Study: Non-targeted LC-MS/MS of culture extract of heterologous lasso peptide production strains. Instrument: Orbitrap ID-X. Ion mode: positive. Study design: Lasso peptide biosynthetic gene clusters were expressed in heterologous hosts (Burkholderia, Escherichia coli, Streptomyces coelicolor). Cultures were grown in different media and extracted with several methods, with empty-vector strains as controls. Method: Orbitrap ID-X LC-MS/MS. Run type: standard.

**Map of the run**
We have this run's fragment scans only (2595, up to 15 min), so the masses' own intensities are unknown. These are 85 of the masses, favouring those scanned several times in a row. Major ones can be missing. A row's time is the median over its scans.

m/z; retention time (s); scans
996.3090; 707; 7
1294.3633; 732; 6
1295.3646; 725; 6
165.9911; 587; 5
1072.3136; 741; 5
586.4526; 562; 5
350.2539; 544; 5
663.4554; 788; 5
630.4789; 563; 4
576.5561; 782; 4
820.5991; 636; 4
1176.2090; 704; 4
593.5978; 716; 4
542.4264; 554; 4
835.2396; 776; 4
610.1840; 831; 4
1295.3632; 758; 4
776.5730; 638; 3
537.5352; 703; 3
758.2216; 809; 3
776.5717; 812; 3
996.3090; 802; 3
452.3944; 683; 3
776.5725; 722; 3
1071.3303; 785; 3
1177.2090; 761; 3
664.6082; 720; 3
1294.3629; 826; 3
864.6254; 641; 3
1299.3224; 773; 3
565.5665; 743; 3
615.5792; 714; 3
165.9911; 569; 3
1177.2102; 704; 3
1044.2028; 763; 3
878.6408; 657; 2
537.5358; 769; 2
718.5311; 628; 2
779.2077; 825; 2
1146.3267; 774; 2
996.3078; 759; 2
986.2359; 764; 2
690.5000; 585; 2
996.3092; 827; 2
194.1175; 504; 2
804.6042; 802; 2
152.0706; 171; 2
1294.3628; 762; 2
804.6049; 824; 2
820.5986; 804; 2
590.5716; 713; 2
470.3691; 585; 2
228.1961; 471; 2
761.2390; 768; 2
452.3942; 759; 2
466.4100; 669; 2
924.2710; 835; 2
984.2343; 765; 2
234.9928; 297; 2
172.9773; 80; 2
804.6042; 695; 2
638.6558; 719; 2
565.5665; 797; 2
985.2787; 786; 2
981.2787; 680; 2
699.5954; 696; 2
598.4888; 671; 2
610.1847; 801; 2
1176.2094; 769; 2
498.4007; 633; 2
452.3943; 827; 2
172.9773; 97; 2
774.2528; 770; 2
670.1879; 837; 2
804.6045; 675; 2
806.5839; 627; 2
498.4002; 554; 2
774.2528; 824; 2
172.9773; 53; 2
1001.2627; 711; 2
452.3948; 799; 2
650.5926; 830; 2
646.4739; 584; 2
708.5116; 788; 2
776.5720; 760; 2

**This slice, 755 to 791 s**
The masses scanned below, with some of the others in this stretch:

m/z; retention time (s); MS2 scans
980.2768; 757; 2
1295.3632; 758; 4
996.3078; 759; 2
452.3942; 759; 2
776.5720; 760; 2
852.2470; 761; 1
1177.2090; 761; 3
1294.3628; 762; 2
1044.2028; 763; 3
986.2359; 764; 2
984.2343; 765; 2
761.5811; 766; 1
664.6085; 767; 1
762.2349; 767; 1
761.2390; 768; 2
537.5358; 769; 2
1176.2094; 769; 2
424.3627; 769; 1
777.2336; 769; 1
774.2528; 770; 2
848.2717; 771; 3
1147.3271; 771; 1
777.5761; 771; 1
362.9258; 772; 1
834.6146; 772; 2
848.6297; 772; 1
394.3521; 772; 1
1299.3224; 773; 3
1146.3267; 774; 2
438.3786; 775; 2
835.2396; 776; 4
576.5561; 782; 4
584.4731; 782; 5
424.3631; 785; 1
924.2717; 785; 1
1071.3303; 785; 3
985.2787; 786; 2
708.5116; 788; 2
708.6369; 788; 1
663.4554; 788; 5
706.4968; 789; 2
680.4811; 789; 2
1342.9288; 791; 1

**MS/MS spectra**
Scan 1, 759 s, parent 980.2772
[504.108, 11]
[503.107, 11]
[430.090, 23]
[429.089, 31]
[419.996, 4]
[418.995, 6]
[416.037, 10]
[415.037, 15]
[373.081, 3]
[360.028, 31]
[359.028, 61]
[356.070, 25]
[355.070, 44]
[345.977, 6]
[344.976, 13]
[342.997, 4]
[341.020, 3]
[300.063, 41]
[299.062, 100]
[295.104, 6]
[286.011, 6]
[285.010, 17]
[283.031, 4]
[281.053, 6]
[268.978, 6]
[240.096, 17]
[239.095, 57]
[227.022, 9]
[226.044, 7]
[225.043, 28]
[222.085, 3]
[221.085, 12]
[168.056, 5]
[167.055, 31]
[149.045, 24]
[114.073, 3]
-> Reads as siloxane background ion. Estimated probability 0.95.

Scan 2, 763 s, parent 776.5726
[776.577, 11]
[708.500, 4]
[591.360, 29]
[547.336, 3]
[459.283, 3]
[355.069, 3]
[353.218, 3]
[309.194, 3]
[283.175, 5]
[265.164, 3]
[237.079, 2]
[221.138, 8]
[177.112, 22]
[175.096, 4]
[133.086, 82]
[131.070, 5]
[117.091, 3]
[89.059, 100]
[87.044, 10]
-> Ion formula probably C38H82NO14+. Estimated probability 0.50.
Peaks: 776.577 precursor | 283.175 C12H27O7+ | 221.138 C10H21O5+ | 177.112 C8H17O4+ | 131.070 C6H11O3+ | 89.059 C4H9O2+ | 87.044 C4H7O2+
Possible structures for C38H78O14 [M+NH4]+ (probability): CCCCCCCCCCCCOCCOCCOCCOCCOCCOCCOCCOCCOCCOCCOCCOCCOCCO (42%) | none of these (58%)

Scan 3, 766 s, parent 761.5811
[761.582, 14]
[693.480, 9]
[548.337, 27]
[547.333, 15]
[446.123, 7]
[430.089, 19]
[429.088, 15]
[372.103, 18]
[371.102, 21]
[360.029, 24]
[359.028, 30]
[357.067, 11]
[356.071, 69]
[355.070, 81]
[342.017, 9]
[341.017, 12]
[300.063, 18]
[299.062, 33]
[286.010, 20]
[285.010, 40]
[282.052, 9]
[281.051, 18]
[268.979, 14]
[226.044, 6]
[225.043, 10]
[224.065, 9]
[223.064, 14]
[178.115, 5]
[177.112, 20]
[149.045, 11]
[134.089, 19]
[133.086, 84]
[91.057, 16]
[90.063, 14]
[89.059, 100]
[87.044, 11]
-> Low-mass fragments fit 89.059 C4H9O2+, 87.044 C4H7O2+.

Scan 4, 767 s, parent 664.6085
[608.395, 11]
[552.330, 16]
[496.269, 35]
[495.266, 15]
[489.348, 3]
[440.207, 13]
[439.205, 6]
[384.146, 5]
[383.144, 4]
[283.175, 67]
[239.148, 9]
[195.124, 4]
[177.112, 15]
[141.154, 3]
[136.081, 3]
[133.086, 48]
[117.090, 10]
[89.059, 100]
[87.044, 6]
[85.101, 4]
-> Ion formula probably C38H82NO7+. Estimated probability 0.63.
Peaks: 283.175 C12H27O7+ | 239.148 C10H23O6+ | 117.090 C6H13O2+ | 87.044 C4H7O2+ | 85.101 C6H13+
Possible structures for C38H78O7 [M+NH4]+ (probability): CCCCCCCCCCCCCOCCOCCOCCOCCOCCOCCOCCCCCCCCCCCCC (13%) | CCCCCCCCCCCCCCCCCCCCCCCCCCOCCOCCOCCOCCOCCOCCO (in silico) (6%) | none of these (81%)

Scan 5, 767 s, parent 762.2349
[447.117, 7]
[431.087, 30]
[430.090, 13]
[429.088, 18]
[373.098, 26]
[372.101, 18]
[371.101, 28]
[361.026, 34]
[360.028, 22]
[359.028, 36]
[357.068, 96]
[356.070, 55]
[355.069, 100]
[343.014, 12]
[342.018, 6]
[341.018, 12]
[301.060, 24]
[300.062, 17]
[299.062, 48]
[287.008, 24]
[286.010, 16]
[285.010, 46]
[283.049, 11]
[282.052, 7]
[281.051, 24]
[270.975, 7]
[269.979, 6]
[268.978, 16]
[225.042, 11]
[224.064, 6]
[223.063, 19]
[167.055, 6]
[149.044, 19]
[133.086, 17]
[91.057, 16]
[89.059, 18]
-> Low-mass fragments fit 149.044 C5H9O5+, 89.059 C4H9O2+.

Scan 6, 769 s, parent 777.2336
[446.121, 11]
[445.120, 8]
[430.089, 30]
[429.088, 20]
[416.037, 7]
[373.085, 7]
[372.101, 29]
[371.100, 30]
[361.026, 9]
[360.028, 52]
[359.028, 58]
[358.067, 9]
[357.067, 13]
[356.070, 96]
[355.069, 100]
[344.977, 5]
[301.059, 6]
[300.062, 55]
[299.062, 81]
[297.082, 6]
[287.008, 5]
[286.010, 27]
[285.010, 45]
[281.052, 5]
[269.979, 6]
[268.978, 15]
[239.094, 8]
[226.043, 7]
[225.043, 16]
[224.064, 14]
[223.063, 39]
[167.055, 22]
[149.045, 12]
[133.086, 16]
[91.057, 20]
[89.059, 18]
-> Reads as siloxane background ion. Estimated probability 0.95.

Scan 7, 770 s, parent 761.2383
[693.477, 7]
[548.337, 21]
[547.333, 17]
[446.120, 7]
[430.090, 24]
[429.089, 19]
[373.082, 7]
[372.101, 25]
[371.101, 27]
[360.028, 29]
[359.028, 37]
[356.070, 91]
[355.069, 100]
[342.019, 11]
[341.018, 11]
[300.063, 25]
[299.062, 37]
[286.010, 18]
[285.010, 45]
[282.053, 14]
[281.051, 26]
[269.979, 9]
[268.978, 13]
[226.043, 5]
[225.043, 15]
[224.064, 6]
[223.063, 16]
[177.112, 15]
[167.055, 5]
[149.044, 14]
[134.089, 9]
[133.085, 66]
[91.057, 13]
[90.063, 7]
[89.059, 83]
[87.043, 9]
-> Low-mass fragments fit 149.044 C5H9O5+, 89.059 C4H9O2+, 87.043 C4H7O2+.

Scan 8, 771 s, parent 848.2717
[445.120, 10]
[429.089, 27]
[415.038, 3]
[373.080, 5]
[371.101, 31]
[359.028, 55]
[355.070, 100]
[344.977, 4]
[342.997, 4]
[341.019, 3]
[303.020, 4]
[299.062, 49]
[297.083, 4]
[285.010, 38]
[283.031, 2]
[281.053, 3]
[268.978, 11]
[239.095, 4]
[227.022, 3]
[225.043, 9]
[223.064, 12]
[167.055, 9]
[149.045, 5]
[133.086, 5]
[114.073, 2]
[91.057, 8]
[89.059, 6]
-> Reads as siloxane background ion. Estimated probability 0.95.

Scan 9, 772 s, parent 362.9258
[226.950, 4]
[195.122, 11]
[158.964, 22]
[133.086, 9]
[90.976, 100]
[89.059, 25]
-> Reads as salt cluster ion. Estimated probability 0.94.

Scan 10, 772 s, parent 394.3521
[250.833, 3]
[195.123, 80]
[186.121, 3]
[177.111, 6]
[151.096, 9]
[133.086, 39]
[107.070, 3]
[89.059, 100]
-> Ion C21H48NO5+, likely [M+NH4]+ of C21H44O5; structure open. Estimated probability 0.98. Class: Organooxygen compounds.
Peaks: 195.123 C8H19O5+ | 151.096 C6H15O4+
Possible structures for C21H44O5 [M+NH4]+ (probability): 2-[2-[2-(2-tridecoxyethoxy)ethoxy]ethoxy]ethanol, CCCCCCCCCCCCCOCCOCCOCCOCCO (13%) | 2-[2-[2-(2-tridecan-7-yloxyethoxy)ethoxy]ethoxy]ethanol, CCCCCCC(CCCCCC)OCCOCCOCCOCCO (6%) | CCCCCCCCCCCC(C)OCCOCCOCCOCCO (in silico) (4%) | none of these (77%)

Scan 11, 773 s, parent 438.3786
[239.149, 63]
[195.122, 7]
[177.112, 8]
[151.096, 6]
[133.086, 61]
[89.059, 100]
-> Ion C23H52NO6+, likely [M+NH4]+ of C23H48O6; structure open. Estimated probability 0.90.
Peaks: 239.149 C10H23O6+ | 195.122 C8H19O5+ | 151.096 C6H15O4+
Possible structures for C23H48O6 [M+NH4]+ (probability): 2-[2-[2-[2-(2-tridecoxyethoxy)ethoxy]ethoxy]ethoxy]ethanol, CCCCCCCCCCCCCOCCOCCOCCOCCOCCO (13%) | CCCCCCCCCCCC(C)OCCOCCOCCOCCOCCO (in silico) (8%) | CCCCCCCC(CCCCC)OCCOCCOCCOCCOCCO (3%) | none of these (76%)

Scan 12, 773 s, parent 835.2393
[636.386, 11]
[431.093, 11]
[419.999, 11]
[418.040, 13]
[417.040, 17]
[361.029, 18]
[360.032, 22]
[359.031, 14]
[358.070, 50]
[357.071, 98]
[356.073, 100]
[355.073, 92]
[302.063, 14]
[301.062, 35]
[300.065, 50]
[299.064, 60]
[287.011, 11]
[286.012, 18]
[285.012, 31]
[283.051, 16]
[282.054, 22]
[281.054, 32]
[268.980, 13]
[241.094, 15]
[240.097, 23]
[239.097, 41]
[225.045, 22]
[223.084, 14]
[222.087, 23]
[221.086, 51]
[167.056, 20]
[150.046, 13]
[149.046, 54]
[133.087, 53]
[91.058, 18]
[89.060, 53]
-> Low-mass fragments fit 167.056 C6H7N4O2+, 149.046 C6H5N4O+, 89.060 C4H9O2+.

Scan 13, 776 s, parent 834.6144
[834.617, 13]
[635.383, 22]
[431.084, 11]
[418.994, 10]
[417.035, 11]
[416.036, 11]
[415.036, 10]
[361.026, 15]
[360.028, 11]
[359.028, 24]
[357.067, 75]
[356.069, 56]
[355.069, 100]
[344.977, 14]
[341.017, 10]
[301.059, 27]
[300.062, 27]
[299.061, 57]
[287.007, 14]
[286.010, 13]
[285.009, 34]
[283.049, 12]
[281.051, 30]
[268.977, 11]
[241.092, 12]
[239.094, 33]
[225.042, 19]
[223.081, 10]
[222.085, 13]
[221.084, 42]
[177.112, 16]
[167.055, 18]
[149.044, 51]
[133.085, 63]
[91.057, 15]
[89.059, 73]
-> Low-mass fragments fit 149.044 C5H9O5+, 89.059 C4H9O2+.

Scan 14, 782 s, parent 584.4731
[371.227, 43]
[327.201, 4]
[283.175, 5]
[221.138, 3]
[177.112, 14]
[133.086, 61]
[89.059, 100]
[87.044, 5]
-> Tentatively CCCCCCCCCCCCCCOCCOCCOCCOCCOCCOCCOCCOCCO or a related isomer (C30H62O9, [M+NH4]+). Estimated probability 0.60.
Peaks: 371.227 C16H35O9+ | 283.175 C12H27O7+ | 177.112 C8H17O4+ | 89.059 C4H9O2+ | 87.044 C4H7O2+

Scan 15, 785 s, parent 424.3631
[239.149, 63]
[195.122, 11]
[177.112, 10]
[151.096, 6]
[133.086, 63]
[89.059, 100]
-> [M+NH4]+ of C22H46O6; probably Laureth-5, CCCCCCCCCCCCOCCOCCOCCOCCOCCO or a near isomer. Estimated probability 0.78. Class: Organooxygen compounds.
Peaks: 239.149 C10H23O6+ | 195.122 C8H19O5+ | 151.096 C6H15O4+
Possible structures for C22H46O6 [M+NH4]+ (probability): Laureth-5, CCCCCCCCCCCCOCCOCCOCCOCCOCCO (24%) | CCCCCCCCCCC(C)OCCOCCOCCOCCOCCO (17%) | CCCCCCCCCC(CC)OCCOCCOCCOCCOCCO (9%) | CCCCCCCC(CCCC)OCCOCCOCCOCCOCCO (4%) | none of these (46%)

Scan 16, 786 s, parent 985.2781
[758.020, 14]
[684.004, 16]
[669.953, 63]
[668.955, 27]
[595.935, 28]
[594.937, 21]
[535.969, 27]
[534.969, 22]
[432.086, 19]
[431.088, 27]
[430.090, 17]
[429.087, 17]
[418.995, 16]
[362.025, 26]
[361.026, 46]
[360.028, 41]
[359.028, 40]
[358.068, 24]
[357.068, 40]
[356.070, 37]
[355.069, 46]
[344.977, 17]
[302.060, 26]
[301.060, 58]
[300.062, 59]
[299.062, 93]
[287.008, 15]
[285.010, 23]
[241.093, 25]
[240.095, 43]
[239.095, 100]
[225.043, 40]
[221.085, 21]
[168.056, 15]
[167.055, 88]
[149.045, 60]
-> Reads as siloxane background ion. Estimated probability 0.95.

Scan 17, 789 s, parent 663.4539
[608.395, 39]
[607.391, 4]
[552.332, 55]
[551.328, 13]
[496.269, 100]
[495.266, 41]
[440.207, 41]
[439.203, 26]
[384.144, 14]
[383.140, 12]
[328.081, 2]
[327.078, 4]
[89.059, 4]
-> Likely Tris(2,4-di-tert-butylphenyl)phosphate, CC(C)(C)c1ccc(OP(=O)(Oc2ccc(C(C)(C)C)cc2C(C)(C)C)Oc2ccc(C(C)(C)C)cc2C(C)(C)C)c(C(C)(C)C)c1 (C42H63O4P, [M+H]+).

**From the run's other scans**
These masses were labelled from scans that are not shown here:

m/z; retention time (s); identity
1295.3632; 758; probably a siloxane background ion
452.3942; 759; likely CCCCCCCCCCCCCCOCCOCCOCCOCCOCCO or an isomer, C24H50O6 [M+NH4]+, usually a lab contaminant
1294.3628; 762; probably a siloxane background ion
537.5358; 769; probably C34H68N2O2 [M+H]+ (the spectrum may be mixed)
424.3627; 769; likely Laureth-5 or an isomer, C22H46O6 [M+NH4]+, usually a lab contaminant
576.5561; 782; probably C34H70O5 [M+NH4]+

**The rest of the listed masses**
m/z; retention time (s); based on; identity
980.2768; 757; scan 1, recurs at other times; probably a siloxane background ion (perhaps background, or a peak's tail)
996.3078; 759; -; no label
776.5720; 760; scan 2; tentatively C38H82NO14+
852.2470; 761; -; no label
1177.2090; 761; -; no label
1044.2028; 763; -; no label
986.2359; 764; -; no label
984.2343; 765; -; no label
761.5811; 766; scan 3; no label
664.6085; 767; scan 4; tentatively C38H82NO7+
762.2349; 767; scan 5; no label
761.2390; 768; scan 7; no label
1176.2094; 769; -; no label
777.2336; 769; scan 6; probably a siloxane background ion
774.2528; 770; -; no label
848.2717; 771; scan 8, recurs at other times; probably a siloxane background ion (perhaps background, or a peak's tail)
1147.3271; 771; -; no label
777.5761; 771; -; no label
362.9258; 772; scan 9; probably a salt cluster ion
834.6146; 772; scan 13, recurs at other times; no label (perhaps background, or a peak's tail)
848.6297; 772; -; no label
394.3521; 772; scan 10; probably C21H44O5 [M+NH4]+
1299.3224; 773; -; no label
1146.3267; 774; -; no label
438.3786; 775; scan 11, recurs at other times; probably C23H48O6 [M+NH4]+ (perhaps background, or a peak's tail)
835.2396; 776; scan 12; no label
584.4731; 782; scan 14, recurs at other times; tentatively CCCCCCCCCCCCCCOCCOCCOCCOCCOCCOCCOCCOCCO or an isomer, C30H62O9 [M+NH4]+, usually a lab contaminant (perhaps background, or a peak's tail)
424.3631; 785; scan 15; likely Laureth-5 or an isomer, C22H46O6 [M+NH4]+, usually a lab contaminant
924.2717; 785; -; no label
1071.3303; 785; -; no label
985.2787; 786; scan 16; probably a siloxane background ion
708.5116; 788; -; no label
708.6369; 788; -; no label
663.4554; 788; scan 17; likely Tris(2,4-di-tert-butylphenyl)phosphate, C42H63O4P [M+H]+, usually a lab contaminant
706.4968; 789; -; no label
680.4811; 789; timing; probably [M+NH4]+ of the molecule that gives 663.4554 (likely Tris(2,4-di-tert-butylphenyl)phosphate), usually a lab contaminant
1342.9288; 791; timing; probably [2M+NH4]+ of the molecule that gives 663.4554 (likely Tris(2,4-di-tert-butylphenyl)phosphate), usually a lab contaminant

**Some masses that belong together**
- At 788 s, 3 masses probably come from one molecule, likely Tris(2,4-di-tert-butylphenyl)phosphate (C42H63O4P), usually a lab contaminant: 663.4554 [M+H]+, 680.4811 [M+NH4]+ and 1342.9288 [2M+NH4]+.